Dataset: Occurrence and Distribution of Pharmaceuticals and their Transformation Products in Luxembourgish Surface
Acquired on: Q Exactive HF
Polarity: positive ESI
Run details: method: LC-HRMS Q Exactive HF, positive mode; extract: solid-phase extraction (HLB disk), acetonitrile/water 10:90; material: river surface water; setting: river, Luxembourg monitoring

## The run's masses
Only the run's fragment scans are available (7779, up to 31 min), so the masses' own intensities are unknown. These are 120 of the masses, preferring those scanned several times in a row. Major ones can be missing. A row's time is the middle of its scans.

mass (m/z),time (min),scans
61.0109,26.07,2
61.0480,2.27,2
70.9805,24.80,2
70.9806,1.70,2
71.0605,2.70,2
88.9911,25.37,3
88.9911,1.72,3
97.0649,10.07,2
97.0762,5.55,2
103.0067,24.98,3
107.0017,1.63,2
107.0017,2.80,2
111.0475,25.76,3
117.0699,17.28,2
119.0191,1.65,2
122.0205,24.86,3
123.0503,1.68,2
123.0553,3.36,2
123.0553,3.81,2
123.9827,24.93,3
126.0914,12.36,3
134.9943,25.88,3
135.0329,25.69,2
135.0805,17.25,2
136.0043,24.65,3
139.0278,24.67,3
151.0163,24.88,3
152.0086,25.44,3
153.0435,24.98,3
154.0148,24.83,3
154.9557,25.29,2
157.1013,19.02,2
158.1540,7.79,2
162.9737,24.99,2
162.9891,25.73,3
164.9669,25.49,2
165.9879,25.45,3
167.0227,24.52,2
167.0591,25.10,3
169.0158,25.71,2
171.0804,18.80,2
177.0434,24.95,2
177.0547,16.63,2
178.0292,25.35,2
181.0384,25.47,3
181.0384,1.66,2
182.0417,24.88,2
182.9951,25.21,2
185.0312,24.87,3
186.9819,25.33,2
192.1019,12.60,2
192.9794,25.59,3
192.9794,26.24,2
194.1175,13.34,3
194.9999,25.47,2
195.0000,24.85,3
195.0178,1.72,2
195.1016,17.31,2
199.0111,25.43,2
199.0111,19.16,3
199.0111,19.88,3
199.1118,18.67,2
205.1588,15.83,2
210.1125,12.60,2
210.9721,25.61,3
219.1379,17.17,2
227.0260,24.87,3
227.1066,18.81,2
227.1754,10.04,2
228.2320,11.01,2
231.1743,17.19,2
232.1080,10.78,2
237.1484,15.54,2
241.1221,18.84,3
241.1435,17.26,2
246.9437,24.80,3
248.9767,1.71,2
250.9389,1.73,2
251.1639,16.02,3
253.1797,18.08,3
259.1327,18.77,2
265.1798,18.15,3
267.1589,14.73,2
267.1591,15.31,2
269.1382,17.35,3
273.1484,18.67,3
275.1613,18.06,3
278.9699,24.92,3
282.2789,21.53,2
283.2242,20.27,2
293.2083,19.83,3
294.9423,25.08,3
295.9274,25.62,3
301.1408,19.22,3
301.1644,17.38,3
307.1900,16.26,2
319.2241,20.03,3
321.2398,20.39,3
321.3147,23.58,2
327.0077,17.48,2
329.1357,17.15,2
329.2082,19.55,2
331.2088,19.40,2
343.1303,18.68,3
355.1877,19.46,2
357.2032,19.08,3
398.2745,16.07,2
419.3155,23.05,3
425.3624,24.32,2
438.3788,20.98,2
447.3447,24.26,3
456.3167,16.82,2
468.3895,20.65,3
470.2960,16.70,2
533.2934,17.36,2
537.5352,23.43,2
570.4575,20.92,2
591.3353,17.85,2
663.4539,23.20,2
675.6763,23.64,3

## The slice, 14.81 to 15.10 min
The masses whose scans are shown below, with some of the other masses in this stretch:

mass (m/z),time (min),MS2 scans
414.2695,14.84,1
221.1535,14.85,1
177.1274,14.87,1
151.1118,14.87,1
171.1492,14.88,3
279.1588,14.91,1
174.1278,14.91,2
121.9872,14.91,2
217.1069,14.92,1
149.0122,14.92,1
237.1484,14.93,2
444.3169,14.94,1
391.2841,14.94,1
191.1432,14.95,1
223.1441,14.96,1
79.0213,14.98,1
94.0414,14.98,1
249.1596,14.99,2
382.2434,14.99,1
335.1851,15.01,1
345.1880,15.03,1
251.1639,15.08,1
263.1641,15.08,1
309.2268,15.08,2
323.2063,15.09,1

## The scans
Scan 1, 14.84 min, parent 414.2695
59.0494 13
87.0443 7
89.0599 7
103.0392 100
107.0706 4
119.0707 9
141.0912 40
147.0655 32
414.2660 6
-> Tentatively CC(C)(C)OC(=O)COCCOCCOCCOCCOCCOCCO (C18H36O9, [M+NH4]+). Estimated probability 0.52.
Fragment ions:
59.0494 C3H7O+
87.0443 C4H7O2+
89.0599 C4H9O2+
103.0392 C4H7O3+
107.0706 C4H11O3+
119.0707 C5H11O3+
141.0912 C8H13O2+
147.0655 C6H11O4+
414.2660 C18H40NO9+ (precursor)
Ranked candidates for C18H36O9 [M+NH4]+:
CC(C)(C)OC(=O)COCCOCCOCCOCCOCCOCCO (0.52)
CCCCOC(=O)COCCOCCOCCOCCOCCOCCO (0.06)
something else (0.42)

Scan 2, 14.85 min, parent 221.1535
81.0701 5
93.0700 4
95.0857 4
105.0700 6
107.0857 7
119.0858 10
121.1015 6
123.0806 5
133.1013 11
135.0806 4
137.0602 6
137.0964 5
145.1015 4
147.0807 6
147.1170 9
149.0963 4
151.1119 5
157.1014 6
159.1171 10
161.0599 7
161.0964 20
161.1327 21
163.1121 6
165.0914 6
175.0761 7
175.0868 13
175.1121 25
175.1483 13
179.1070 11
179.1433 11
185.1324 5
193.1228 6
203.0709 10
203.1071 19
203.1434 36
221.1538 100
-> The ion is C14H21O2+. Estimated probability 0.99.
Fragment ions:
81.0701 C6H9+
93.0700 C7H9+
95.0857 C7H11+
105.0700 C8H9+
107.0857 C8H11+
119.0858 C9H11+
121.1015 C9H13+
123.0806 C8H11O+ loss of C6H10O
133.1013 C10H13+ loss of C4H8O2
135.0806 C9H11O+ loss of C5H10O
137.0602 C8H9O2+ loss of C6H12
137.0964 C9H13O+ loss of C5H8O
145.1015 C11H13+ loss of C3H8O2
147.0807 C10H11O+ loss of C4H10O
147.1170 C11H15+ loss of C3H6O2
149.0963 C10H13O+ loss of C4H8O
151.1119 C10H15O+ loss of C4H6O
157.1014 C12H13+
159.1171 C12H15+ loss of C2H6O2
161.0964 C11H13O+ loss of C3H8O
161.1327 C12H17+ loss of C2H4O2
163.1121 C11H15O+ loss of C3H6O
165.0914 C10H13O2+ loss of C4H8
175.1121 C12H15O+ loss of C2H6O
175.1483 C13H19+ loss of CH2O2
179.1070 C11H15O2+ loss of C3H6
179.1433 C12H19O+ loss of C2H2O
185.1324 C14H17+ loss of 2 H2O
193.1228 C12H17O2+ loss of C2H4
203.1434 C14H19O+ loss of H2O
221.1538 C14H21O2+ (precursor)

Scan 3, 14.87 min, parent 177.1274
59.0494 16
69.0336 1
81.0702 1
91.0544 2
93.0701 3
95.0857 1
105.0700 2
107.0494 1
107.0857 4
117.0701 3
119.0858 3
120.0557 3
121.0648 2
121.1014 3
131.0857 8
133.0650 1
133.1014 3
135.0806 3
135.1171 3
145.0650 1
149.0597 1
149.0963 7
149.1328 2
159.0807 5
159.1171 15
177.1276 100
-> The ion is C12H17O+. Estimated probability 1.00.
Fragment ions:
59.0494 C3H7O+
69.0336 C4H5O+
81.0702 C6H9+ loss of C6H8O
91.0544 C7H7+ loss of C5H10O
93.0701 C7H9+ loss of C5H8O
95.0857 C7H11+ loss of C5H6O
105.0700 C8H9+ loss of C4H8O
107.0494 C7H7O+ loss of C5H10
107.0857 C8H11+ loss of C4H6O
117.0701 C9H9+ loss of C3H8O
119.0858 C9H11+ loss of C3H6O
121.0648 C8H9O+ loss of C4H8
121.1014 C9H13+ loss of C3H4O
131.0857 C10H11+ loss of C2H6O
133.0650 C9H9O+ loss of C3H8
133.1014 C10H13+ loss of C2H4O
135.0806 C9H11O+ loss of C3H6
135.1171 C10H15+ loss of C2H2O
149.0963 C10H13O+ loss of C2H4
149.1328 C11H17+ loss of CO
159.1171 C12H15+ loss of H2O
177.1276 C12H17O+ (precursor)

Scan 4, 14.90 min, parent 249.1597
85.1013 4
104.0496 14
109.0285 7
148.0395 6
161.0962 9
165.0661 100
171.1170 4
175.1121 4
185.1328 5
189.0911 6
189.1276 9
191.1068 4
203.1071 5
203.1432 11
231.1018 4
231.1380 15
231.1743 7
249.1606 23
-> Ion formula probably C14H21N2O2+. Estimated probability 0.59.
Fragment ions:
85.1013 C6H13+
104.0496 C7H6N+
109.0285 C6H5O2+
148.0395 C8H6NO2+
161.0962 C11H13O+ loss of C3H8N2O
165.0661 C8H9N2O2+ loss of C6H12
171.1170 C13H15+ loss of CH6N2O2
175.1121 C12H15O+ loss of C2H6N2O
189.0911 C12H13O2+ loss of C2H8N2
189.1276 C13H17O+ loss of CH4N2O
191.1068 C12H15O2+ loss of C2H6N2
203.1071 C13H15O2+ loss of CH6N2
249.1606 C14H21N2O2+ (precursor)

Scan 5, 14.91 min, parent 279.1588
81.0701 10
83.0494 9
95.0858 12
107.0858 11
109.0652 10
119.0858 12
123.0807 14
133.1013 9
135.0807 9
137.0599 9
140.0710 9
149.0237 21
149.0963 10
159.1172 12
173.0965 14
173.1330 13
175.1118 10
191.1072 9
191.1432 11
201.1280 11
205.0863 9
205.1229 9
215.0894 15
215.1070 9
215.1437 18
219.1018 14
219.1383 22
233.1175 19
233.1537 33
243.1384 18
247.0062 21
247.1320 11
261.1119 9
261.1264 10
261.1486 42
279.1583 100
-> The ion is C16H23O4+. Estimated probability 0.99.
Fragment ions:
81.0701 C6H9+
83.0494 C5H7O+
95.0858 C7H11+
107.0858 C8H11+
109.0652 C7H9O+
119.0858 C9H11+
123.0807 C8H11O+
133.1013 C10H13+
135.0807 C9H11O+
137.0599 C8H9O2+
149.0237 C8H5O3+
149.0963 C10H13O+
159.1172 C12H15+
173.0965 C12H13O+
173.1330 C13H17+
175.1118 C12H15O+
191.1072 C12H15O2+ loss of C4H8O2
191.1432 C13H19O+ loss of C3H4O3
201.1280 C14H17O+ loss of C2H6O3
205.0863 C12H13O3+ loss of C4H10O
205.1229 C13H17O2+ loss of C3H6O2
215.1070 C14H15O2+
215.1437 C15H19O+ loss of CH2O2 + H2O
219.1018 C13H15O3+ loss of C3H8O
219.1383 C14H19O2+ loss of C2H4O2
233.1175 C14H17O3+ loss of C2H6O
233.1537 C15H21O2+ loss of CH2O2
243.1384 C16H19O2+ loss of 2 H2O
247.1320 C15H19O3+ loss of CH4O
261.1486 C16H21O3+ loss of H2O
279.1583 C16H23O4+ (precursor)

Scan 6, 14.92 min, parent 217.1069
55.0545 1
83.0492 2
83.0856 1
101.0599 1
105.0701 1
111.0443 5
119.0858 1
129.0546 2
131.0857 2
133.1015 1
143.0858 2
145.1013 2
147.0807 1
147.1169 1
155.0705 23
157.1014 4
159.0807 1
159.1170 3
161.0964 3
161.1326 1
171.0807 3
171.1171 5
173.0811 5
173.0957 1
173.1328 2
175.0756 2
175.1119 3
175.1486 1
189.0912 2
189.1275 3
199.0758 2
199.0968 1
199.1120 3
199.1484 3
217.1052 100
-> Fragments with one fitting formula: 111.0443 C6H7O2+, 83.0856 C6H11+, 55.0545 C4H7+. Candidate ion formulas, none certain: C10H17O5+, score 0.29. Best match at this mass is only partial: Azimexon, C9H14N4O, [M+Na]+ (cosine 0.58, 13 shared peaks).

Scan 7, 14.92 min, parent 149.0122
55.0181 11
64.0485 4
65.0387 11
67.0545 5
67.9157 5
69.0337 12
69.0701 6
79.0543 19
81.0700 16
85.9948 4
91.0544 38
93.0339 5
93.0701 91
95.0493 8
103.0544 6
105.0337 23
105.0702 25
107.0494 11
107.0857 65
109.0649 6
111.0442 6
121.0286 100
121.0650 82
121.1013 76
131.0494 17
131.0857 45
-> Fragments with one fitting formula: 69.0337 C4H5O+, 55.0181 C3H3O+. Formula: undetermined. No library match.

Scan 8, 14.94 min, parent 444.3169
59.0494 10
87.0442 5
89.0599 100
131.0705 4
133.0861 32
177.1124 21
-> Likely formula C20H42O9 ([M+NH4]+, ion C20H46NO9+). Estimated probability 0.99.
Fragment ions:
59.0494 C3H7O+
87.0442 C4H7O2+
89.0599 C4H9O2+
131.0705 C6H11O3+
133.0861 C6H13O3+
177.1124 C8H17O4+
Ranked candidates for C20H42O9 [M+NH4]+:
CC(O)COC(C)COC(C)COC(C)COCCOCCOCCOCCO (in silico) (0.12)
CC(CO)OCC(C)OCC(C)OCC(C)OCCOCCOCCOCCO (in silico) (0.09)
something else (0.79)

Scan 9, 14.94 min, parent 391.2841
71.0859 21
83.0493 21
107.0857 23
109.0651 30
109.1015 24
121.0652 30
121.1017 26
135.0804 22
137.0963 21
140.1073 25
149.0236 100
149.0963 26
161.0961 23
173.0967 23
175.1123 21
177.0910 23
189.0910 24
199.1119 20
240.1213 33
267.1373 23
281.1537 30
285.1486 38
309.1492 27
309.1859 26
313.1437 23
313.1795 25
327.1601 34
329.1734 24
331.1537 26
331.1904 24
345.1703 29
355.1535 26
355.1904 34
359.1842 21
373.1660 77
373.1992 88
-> The ion is C24H39O4+.

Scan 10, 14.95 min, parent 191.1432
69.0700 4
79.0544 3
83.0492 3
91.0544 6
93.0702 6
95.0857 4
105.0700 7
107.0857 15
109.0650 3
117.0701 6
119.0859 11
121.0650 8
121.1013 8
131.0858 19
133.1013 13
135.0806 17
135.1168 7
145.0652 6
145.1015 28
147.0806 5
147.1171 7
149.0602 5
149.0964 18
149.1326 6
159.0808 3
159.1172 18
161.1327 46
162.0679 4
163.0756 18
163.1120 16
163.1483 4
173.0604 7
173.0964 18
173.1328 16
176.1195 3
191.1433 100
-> The ion is C13H19O+. Estimated probability 1.00.
Fragment ions:
69.0700 C5H9+
79.0544 C6H7+
83.0492 C5H7O+
91.0544 C7H7+
93.0702 C7H9+ loss of C6H10O
95.0857 C7H11+ loss of C6H8O
105.0700 C8H9+ loss of C5H10O
107.0857 C8H11+ loss of C5H8O
109.0650 C7H9O+ loss of C6H10
117.0701 C9H9+ loss of C4H10O
119.0859 C9H11+ loss of C4H8O
121.0650 C8H9O+ loss of C5H10
121.1013 C9H13+ loss of C4H6O
131.0858 C10H11+ loss of C3H8O
133.1013 C10H13+ loss of C3H6O
135.0806 C9H11O+ loss of C4H8
135.1168 C10H15+ loss of C3H4O
145.1015 C11H13+ loss of C2H6O
147.0806 C10H11O+ loss of C3H8
147.1171 C11H15+ loss of C2H4O
149.0964 C10H13O+ loss of C3H6
149.1326 C11H17+ loss of C2H2O
159.1172 C12H15+ loss of CH4O
161.1327 C12H17+ loss of CH2O
163.1120 C11H15O+ loss of C2H4
163.1483 C12H19+ loss of CO
173.1328 C13H17+ loss of H2O
191.1433 C13H19O+ (precursor)

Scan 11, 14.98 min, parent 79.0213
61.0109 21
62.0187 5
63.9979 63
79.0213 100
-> C2H6OS, seen as [M+H]+; assigned to Dimethyl sulfoxide, C[S+](C)[O-]. Estimated probability 0.90.
Fragment ions:
61.0109 C2H5S+ loss of H2O
79.0213 C2H7OS+ (precursor)
Ranked candidates for C2H6OS [M+H]+:
Dimethyl sulfoxide, C[S+](C)[O-] (0.90)
something else (0.10)

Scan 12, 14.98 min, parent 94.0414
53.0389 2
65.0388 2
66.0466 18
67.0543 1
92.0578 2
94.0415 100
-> Losses from the precursor: CO to 66.0466. Fragments with one fitting formula: 65.0388 C5H5+, 53.0389 C4H5+. Formula: undetermined. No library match.

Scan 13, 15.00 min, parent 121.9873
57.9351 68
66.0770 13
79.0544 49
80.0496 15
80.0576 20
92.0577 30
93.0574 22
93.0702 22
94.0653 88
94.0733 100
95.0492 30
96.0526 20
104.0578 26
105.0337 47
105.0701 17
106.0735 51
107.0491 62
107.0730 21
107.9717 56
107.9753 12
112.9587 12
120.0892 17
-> Formula: undetermined. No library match.

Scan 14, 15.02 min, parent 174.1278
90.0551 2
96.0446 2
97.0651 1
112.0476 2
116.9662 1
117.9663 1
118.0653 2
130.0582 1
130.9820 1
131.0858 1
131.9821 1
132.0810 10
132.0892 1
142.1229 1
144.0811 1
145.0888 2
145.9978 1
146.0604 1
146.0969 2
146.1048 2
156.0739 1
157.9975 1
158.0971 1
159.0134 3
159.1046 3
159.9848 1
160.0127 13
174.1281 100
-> Likely formula C12H15N ([M+H]+, ion C12H16N+).

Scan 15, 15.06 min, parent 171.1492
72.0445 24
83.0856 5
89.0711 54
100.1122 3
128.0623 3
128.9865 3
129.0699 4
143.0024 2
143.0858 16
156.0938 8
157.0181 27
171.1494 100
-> Tentatively 3-Cyclohexyl-1,1-dimethylurea, CN(C)C(=O)NC1CCCCC1 or a related isomer (C9H18N2O, [M+H]+). Estimated probability 0.50.
Fragment ions:
72.0445 C3H6NO+ loss of C6H13N
83.0856 C6H11+ loss of C3H8N2O
89.0711 C3H9N2O+ loss of C6H10
100.1122 C6H14N+ loss of C3H5NO
171.1494 C9H19N2O+ (precursor)
Ranked candidates for C9H18N2O [M+H]+:
3-Cyclohexyl-1,1-dimethylurea, CN(C)C(=O)NC1CCCCC1 (0.32)
something else (0.68)

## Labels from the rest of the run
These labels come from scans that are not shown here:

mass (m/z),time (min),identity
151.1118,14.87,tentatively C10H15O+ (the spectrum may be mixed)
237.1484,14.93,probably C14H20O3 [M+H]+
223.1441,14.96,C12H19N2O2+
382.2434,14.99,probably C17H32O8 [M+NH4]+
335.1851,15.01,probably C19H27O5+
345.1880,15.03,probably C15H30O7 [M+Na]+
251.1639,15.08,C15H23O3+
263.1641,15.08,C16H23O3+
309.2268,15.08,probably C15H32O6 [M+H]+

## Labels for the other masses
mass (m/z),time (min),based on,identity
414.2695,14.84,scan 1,"tentatively CC(C)(C)OC(=O)COCCOCCOCCOCCOCCOCCO, C18H36O9 [M+NH4]+, usually a lab contaminant"
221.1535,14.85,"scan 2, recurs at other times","C14H21O2+ (perhaps background, or a peak's tail)"
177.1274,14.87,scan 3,C12H17O+
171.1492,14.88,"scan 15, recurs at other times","tentatively 3-Cyclohexyl-1,1-dimethylurea or an isomer, C9H18N2O [M+H]+ (perhaps background, or a peak's tail)"
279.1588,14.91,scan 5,C16H23O4+
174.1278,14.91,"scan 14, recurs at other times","probably C12H15N [M+H]+ (perhaps background, or a peak's tail)"
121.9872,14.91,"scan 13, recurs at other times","not assigned (perhaps background, or a peak's tail)"
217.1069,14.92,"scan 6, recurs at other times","not assigned (perhaps background, or a peak's tail)"
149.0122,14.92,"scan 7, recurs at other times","not assigned (perhaps background, or a peak's tail)"
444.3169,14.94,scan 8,probably C20H42O9 [M+NH4]+
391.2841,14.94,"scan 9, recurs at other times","probably C24H39O4+ (perhaps background, or a peak's tail)"
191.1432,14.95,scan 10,C13H19O+
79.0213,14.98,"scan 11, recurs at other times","Dimethyl sulfoxide, C2H6OS [M+H]+, usually a lab contaminant (perhaps background, or a peak's tail)"
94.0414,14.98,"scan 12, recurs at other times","not assigned (perhaps background, or a peak's tail)"
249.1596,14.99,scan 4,tentatively C14H21N2O2+
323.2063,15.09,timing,probably [M+H]+ of the molecule that gives 345.1880 (C15H30O7)

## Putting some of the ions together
- At 15.03 min, 2 masses probably come from one molecule, C15H30O7: 345.1880 [M+Na]+ and 323.2063 [M+H]+.